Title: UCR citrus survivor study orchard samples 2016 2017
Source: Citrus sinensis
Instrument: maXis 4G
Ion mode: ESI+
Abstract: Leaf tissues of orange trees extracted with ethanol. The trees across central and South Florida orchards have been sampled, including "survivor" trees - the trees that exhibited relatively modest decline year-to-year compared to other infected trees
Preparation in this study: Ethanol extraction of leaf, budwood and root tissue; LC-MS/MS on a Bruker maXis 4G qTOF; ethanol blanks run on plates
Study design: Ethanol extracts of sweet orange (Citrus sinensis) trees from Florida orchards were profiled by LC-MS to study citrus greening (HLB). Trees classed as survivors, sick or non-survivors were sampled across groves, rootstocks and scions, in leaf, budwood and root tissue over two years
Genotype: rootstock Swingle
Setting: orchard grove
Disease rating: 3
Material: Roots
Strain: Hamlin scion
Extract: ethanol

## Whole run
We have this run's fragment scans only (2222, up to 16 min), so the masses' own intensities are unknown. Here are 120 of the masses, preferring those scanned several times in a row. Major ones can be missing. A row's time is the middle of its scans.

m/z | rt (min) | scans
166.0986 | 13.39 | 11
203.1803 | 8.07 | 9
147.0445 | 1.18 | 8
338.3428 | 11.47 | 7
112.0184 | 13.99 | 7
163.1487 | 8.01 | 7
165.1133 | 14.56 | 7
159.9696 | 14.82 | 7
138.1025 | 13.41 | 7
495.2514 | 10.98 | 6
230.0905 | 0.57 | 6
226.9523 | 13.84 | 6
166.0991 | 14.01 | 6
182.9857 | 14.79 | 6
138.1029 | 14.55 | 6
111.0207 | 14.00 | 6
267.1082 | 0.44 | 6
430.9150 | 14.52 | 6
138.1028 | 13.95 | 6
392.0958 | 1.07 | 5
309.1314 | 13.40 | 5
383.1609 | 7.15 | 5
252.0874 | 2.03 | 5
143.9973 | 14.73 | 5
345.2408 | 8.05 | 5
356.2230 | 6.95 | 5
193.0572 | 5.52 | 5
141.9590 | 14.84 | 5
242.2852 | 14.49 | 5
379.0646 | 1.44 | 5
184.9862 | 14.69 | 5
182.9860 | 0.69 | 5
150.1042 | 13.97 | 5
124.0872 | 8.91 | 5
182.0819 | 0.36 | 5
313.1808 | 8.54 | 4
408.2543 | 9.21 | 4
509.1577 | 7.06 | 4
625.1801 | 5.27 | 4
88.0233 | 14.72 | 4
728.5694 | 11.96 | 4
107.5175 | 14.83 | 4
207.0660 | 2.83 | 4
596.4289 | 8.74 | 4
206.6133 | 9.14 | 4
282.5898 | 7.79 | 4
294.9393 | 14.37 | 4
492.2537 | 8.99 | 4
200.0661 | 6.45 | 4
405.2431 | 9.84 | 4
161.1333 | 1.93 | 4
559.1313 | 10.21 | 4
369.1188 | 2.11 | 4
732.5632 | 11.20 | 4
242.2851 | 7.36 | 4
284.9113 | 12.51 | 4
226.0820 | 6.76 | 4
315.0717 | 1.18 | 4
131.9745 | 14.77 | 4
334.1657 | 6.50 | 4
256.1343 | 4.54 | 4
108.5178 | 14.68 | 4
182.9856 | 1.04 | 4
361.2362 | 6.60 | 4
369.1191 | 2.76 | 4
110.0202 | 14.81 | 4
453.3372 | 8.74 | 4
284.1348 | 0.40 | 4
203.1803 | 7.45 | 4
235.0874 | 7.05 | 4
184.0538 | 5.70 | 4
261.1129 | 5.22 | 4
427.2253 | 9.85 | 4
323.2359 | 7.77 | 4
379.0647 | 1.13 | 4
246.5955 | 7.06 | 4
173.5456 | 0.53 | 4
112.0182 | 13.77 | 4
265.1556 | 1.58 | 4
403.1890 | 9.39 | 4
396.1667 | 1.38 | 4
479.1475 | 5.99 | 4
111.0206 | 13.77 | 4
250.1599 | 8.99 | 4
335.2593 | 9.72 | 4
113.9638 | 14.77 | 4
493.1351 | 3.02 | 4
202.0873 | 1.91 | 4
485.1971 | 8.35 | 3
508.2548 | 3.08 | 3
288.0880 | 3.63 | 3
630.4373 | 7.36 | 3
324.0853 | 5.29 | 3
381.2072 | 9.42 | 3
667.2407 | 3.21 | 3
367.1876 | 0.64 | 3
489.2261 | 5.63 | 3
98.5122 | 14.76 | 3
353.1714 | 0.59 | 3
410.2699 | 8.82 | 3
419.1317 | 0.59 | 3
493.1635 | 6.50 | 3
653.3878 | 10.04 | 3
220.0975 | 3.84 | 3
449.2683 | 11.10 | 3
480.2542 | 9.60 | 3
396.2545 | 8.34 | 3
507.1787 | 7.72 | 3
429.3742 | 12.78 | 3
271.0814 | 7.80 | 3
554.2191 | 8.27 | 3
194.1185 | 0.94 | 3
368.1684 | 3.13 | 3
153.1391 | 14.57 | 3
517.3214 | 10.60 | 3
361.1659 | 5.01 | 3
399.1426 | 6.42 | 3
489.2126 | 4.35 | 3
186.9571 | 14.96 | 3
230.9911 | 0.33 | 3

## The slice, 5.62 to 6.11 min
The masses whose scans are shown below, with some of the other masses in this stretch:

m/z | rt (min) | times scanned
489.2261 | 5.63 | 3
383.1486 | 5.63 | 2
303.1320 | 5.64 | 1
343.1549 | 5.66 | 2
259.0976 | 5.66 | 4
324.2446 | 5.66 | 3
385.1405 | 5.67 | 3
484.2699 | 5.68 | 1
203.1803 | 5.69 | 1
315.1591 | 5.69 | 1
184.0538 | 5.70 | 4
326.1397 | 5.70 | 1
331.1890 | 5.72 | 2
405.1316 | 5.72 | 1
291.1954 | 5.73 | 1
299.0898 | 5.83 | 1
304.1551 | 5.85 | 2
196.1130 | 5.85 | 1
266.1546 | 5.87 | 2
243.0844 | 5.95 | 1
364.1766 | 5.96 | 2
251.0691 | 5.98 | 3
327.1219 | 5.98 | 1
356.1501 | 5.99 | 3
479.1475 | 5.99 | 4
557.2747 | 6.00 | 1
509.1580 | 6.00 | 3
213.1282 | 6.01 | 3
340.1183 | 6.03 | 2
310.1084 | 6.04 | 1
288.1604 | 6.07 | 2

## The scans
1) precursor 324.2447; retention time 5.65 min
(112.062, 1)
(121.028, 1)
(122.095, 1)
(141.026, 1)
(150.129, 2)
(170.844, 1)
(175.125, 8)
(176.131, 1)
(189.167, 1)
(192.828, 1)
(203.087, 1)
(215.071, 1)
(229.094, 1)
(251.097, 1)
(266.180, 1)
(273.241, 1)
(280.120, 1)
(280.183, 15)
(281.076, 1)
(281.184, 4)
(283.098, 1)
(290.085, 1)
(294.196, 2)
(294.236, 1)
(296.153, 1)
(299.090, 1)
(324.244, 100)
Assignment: Tentative composition C21H30N3+. This scan alone may not settle the call.

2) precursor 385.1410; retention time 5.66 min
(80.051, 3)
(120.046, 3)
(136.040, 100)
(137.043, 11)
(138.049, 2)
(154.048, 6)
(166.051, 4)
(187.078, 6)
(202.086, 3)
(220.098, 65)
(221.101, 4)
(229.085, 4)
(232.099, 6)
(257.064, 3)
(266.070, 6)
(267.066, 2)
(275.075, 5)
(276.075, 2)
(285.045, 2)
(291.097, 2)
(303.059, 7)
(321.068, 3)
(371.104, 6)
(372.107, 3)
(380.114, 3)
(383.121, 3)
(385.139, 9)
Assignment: Tentative composition C20H21N2O6+.
Fragment ions: 136.040 C7H6NO2+ | 166.051 C8H8NO3+ | 220.098 C12H14NO3+ | 303.059 C14H11N2O6+ | 385.139 C20H21N2O6+ (precursor)

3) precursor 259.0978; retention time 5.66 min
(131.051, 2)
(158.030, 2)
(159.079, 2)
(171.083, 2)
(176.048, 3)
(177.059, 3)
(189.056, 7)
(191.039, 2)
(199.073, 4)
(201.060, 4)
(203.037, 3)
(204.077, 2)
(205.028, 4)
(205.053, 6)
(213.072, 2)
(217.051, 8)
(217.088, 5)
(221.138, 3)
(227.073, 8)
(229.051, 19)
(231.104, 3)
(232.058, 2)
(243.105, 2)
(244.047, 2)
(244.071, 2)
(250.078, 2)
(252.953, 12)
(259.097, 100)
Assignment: Tentative composition C15H15O4+.

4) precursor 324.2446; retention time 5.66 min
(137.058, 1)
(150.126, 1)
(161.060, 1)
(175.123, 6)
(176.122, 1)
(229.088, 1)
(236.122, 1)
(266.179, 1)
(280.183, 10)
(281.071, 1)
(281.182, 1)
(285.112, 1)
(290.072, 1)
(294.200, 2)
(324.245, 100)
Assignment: Tentative composition C21H30N3+. This scan alone may not settle the call.

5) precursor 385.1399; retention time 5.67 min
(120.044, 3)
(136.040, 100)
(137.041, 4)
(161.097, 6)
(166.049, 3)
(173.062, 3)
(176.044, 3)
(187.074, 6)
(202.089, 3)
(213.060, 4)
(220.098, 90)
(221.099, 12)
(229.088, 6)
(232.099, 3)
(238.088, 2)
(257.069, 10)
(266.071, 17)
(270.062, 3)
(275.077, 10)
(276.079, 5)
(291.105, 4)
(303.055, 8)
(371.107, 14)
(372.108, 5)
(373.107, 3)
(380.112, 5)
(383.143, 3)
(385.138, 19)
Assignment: Tentative composition C20H21N2O6+.
Fragment ions: 136.040 C7H6NO2+ | 161.097 C11H13O+ | 187.074 C12H11O2+ | 220.098 C12H14NO3+ | 257.069 C17H9N2O+ | 385.138 C20H21N2O6+ (precursor)

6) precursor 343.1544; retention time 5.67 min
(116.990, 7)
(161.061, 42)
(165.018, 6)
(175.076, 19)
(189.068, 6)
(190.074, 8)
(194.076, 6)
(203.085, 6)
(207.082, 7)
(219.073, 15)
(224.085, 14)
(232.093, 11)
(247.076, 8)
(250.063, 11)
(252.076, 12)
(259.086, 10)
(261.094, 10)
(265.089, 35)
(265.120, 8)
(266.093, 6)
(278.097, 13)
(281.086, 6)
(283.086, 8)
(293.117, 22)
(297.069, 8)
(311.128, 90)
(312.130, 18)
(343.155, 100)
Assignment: Tentative composition C20H23O5+. This scan alone may not settle the call.
Fragment ions: 161.061 C10H9O2+ | 165.018 C8H5O4+ | 175.076 C11H11O2+ | 247.076 C17H11O2+ | 265.120 C18H17O2+ | 293.117 C19H17O3+ | 311.128 C19H19O4+ | 343.155 C20H23O5+ (precursor)

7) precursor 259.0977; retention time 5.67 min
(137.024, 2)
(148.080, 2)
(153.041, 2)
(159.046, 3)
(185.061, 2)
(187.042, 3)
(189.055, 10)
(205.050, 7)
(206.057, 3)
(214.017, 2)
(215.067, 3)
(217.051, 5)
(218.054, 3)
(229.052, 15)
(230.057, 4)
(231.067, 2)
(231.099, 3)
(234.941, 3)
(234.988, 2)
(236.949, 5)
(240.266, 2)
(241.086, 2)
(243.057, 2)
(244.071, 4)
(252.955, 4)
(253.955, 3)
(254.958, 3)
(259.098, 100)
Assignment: Tentative composition C15H15O4+.

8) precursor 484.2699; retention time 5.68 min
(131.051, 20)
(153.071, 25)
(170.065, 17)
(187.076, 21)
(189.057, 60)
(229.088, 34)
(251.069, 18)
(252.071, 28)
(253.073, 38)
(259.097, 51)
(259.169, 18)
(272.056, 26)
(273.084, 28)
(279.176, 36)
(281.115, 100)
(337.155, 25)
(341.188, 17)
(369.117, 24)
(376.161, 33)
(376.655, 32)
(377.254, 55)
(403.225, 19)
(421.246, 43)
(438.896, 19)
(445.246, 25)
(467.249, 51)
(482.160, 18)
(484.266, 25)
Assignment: Tentative composition C28H38NO6+. This scan alone may not settle the call.
Fragment ions: 153.071 C12H9+ | 170.065 C4H12NO6+ | 187.076 C12H11O2+ | 251.069 C16H11O3+ | 259.097 C15H15O4+ | 259.169 C17H23O2+ | 272.056 C14H10NO5+ | 279.176 C20H23O+ | 281.115 C18H17O3+ | 341.188 C25H25O+ | 403.225 C27H31O3+ | 484.266 C28H38NO6+ (precursor)

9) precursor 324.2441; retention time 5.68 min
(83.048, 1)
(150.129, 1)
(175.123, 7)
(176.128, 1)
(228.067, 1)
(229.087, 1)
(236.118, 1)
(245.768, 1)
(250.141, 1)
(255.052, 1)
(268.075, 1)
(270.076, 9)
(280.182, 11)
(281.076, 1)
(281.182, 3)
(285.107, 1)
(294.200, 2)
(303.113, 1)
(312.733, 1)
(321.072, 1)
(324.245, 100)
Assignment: Likely 4-[4-(diethylamino)benzenecarboximidoyl]-N,N-diethylaniline, CCN(CC)c1ccc(C(=N)c2ccc(N(CC)CC)cc2)cc1 (C21H29N3, [M+H]+).
Fragment ions: 175.123 C11H15N2+ (*C(=N)c1ccc(N(CC)CC)cc1) | 280.182 C18H22N3+ | 324.245 C21H30N3+ (precursor)
Possible structures for C21H29N3 [M+H]+ (probability): 4-[4-(diethylamino)benzenecarboximidoyl]-N,N-diethylaniline, CCN(CC)c1ccc(C(=N)c2ccc(N(CC)CC)cc2)cc1, p=0.71 | not listed, p=0.29

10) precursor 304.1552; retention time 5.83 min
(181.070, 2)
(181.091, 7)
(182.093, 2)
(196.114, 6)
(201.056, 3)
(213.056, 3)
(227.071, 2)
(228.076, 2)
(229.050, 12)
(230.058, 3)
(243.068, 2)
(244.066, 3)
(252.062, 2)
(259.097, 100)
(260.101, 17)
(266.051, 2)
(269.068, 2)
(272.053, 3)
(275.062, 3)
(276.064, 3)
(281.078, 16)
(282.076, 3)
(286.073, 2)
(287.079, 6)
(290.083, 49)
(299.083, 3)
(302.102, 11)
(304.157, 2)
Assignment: Tentative composition C17H22NO4+.

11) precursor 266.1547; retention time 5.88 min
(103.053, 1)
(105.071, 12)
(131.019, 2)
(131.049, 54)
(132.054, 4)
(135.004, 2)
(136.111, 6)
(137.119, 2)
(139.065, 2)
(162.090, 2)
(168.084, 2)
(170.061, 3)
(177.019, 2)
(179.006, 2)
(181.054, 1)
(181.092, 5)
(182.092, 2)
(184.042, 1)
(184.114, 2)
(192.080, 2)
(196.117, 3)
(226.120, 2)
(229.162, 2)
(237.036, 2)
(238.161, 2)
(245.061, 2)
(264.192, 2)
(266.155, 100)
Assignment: Likely formula C18H19NO ([M+H]+, ion C18H20NO+). This scan alone may not settle the call.
Fragment ions: 105.071 C8H9+ | 131.049 C9H7O+ | 136.111 C9H14N+ | 170.061 C11H8NO+ | 226.120 C15H16NO+ | 266.155 C18H20NO+ (precursor)
Possible structures for C18H19NO [M+H]+ (probability): 3-phenyl-N-(4-propan-2-ylphenyl)prop-2-enamide, CC(C)c1ccc(NC(=O)C=Cc2ccccc2)cc1, p=0.16 | N-methyl-3-phenyl-N-(2-phenylethyl)prop-2-enamide, CN(CCc1ccccc1)C(=O)C=Cc1ccccc1, p=0.13 | not listed, p=0.71

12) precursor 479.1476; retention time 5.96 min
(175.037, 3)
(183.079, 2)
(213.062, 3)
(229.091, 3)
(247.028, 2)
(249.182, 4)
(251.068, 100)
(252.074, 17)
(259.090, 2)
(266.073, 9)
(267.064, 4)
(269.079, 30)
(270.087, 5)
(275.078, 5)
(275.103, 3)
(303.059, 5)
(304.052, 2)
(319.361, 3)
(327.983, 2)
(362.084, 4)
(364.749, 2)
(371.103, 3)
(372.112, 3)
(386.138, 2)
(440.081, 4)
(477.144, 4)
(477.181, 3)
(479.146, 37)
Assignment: Composition C28H24NaO6+; not identified further. This scan alone may not settle the call.

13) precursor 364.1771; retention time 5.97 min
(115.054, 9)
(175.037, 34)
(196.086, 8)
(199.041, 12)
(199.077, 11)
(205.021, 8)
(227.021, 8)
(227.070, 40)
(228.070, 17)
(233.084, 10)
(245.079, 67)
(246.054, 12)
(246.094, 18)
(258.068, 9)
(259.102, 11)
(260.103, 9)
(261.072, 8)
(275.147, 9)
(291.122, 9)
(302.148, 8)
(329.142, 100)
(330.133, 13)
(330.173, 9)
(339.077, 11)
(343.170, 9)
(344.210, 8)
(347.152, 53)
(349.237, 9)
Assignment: Tentative composition C19H26NO6+. This scan alone may not settle the call.

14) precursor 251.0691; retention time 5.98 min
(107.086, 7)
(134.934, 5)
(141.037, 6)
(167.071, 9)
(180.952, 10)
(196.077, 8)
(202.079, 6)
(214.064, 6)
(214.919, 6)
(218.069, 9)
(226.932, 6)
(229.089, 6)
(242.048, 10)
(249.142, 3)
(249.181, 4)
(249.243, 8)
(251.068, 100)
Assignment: Composition C14H12NaO3+; not identified further. This ion alone may not settle the call.

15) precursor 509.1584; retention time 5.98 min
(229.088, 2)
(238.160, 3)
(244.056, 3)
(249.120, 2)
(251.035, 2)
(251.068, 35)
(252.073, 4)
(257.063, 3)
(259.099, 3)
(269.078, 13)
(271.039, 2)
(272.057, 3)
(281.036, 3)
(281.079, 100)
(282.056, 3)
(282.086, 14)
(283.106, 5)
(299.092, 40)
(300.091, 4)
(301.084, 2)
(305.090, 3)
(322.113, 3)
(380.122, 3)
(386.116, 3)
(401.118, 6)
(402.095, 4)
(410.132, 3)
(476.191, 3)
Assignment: Likely formula C29H26O7 ([M+Na]+, ion C29H26NaO7+). This scan alone may not settle the call.
Fragment ions: 283.106 C19H16NaO+ | 299.092 C17H15O5+

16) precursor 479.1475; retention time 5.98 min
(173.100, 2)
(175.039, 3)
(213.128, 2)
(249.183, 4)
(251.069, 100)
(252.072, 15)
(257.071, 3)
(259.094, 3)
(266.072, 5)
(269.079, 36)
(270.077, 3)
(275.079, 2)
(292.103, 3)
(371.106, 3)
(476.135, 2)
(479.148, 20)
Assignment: Composition C28H24NaO6+; not identified further. This scan alone may not settle the call.

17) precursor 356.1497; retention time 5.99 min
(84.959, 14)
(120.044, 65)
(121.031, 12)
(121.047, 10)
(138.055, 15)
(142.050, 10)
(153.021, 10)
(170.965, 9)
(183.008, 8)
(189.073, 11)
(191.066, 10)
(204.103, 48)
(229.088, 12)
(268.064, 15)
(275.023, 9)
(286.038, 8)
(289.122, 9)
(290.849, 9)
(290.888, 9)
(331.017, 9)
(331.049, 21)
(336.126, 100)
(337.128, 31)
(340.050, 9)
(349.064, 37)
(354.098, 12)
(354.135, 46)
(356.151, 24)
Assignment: Tentative composition C20H22NO5+.

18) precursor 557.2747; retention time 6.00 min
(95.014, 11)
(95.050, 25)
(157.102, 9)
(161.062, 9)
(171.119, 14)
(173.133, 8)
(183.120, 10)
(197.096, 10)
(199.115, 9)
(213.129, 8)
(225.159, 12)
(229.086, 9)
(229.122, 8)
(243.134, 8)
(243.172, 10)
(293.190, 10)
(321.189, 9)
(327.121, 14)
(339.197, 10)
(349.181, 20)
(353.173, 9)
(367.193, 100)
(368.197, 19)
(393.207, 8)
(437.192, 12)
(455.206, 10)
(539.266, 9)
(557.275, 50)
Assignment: Fragments with one fitting formula: 157.102 C12H13+, 95.050 C6H7O+, 95.014 C5H3O2+.

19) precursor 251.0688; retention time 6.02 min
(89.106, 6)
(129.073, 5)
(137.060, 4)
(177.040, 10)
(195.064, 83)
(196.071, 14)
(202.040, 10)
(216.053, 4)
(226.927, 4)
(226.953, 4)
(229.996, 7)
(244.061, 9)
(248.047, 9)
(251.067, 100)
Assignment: Tentative composition C14H12NaO3+. This ion alone may not settle the call.

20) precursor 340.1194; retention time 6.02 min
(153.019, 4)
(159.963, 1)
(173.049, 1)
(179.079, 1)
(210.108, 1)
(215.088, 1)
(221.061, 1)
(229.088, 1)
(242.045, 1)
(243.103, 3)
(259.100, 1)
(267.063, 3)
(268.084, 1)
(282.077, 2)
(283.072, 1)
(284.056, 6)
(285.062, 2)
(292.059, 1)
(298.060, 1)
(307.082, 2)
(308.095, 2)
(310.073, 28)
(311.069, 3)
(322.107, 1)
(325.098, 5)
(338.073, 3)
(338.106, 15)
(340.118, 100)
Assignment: Tentative composition C19H18NO5+. This scan alone may not settle the call.
Fragment ions: 153.019 C7H5O4+ | 221.061 C15H9O2+ | 242.045 C13H8NO4+ | 243.103 C15H15O3+ | 267.063 C16H11O4+ | 282.077 C16H12NO4+ | 284.056 C15H10NO5+ | 292.059 C17H10NO4+ | 310.073 C17H12NO5+ | 322.107 C19H16NO4+ | 340.118 C19H18NO5+ (precursor)

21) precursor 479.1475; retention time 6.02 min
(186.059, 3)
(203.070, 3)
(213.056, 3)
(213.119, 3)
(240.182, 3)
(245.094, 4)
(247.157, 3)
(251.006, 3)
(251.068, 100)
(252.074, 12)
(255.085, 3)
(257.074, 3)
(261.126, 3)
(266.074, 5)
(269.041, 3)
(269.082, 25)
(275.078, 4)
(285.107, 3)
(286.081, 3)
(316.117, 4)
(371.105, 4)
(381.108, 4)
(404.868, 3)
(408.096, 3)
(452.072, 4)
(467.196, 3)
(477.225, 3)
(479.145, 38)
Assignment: Composition C28H24NaO6+; not identified further. This scan alone may not settle the call.
Fragment ions: 269.082 C16H13O4+ | 479.145 C28H24NaO6+ (precursor)

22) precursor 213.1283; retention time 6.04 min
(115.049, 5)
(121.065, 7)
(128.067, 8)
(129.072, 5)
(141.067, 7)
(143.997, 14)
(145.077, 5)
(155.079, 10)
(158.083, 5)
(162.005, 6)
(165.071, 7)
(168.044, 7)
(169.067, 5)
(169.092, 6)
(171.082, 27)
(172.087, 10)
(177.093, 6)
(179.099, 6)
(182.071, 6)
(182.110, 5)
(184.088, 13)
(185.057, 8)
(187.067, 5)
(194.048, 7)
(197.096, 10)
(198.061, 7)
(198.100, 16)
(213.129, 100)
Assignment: Tentative composition C15H17O+.

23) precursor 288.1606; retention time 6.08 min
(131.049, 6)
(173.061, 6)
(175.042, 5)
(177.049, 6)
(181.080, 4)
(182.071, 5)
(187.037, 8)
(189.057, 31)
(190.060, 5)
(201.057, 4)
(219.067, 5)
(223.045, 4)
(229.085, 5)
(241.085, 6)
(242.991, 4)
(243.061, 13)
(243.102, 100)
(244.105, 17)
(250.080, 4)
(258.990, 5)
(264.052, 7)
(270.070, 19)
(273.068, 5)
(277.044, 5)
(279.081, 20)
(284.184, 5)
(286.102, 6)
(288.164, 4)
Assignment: Composition C17H22NO3+; not identified further. This scan alone may not settle the call.
Fragment ions: 131.049 C9H7O+ | 173.061 C11H9O2+ | 187.037 C11H7O3+ | 229.085 C14H13O3+ | 243.102 C15H15O3+

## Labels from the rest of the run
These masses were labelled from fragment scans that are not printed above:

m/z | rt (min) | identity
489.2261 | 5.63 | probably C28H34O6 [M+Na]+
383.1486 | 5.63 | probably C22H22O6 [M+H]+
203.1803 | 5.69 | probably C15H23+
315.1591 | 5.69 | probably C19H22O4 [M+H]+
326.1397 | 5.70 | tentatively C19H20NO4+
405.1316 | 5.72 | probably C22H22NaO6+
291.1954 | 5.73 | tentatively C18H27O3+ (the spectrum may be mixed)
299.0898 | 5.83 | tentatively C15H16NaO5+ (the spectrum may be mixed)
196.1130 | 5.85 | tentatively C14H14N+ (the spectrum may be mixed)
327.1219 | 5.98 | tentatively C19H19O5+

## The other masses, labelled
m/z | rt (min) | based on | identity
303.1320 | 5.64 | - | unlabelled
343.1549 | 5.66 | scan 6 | tentatively C20H23O5+
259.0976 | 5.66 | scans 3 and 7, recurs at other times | tentatively C15H15O4+ (perhaps background, or a peak's tail)
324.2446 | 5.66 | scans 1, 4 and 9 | likely 4-[4-(diethylamino)benzenecarboximidoyl]-N,N-diethylaniline, C21H29N3 [M+H]+, usually a lab contaminant
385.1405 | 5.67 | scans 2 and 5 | tentatively C20H21N2O6+
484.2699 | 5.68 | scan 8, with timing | probably [M+NH4]+ of the molecule that gives 489.2261 (C28H34O6)
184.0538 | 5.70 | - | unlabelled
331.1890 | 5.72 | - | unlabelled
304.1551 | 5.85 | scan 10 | tentatively C17H22NO4+
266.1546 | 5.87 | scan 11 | probably C18H19NO [M+H]+
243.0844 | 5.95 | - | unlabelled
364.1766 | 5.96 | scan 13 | tentatively C19H26NO6+
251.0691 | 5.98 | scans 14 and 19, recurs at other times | probably C14H12NaO3+ (perhaps background, or a peak's tail)
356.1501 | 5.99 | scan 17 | tentatively C20H22NO5+
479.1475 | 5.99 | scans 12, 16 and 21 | probably C28H24NaO6+
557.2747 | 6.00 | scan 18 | unlabelled
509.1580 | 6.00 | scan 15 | probably C29H26O7 [M+Na]+
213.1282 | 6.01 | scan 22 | tentatively C15H17O+
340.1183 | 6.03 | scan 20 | tentatively C19H18NO5+
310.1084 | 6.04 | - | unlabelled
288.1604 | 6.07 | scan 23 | probably C17H22NO3+

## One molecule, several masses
- At 5.63 min, 2 masses probably come from one molecule, C28H34O6: 489.2261 [M+Na]+ and 484.2699 [M+NH4]+.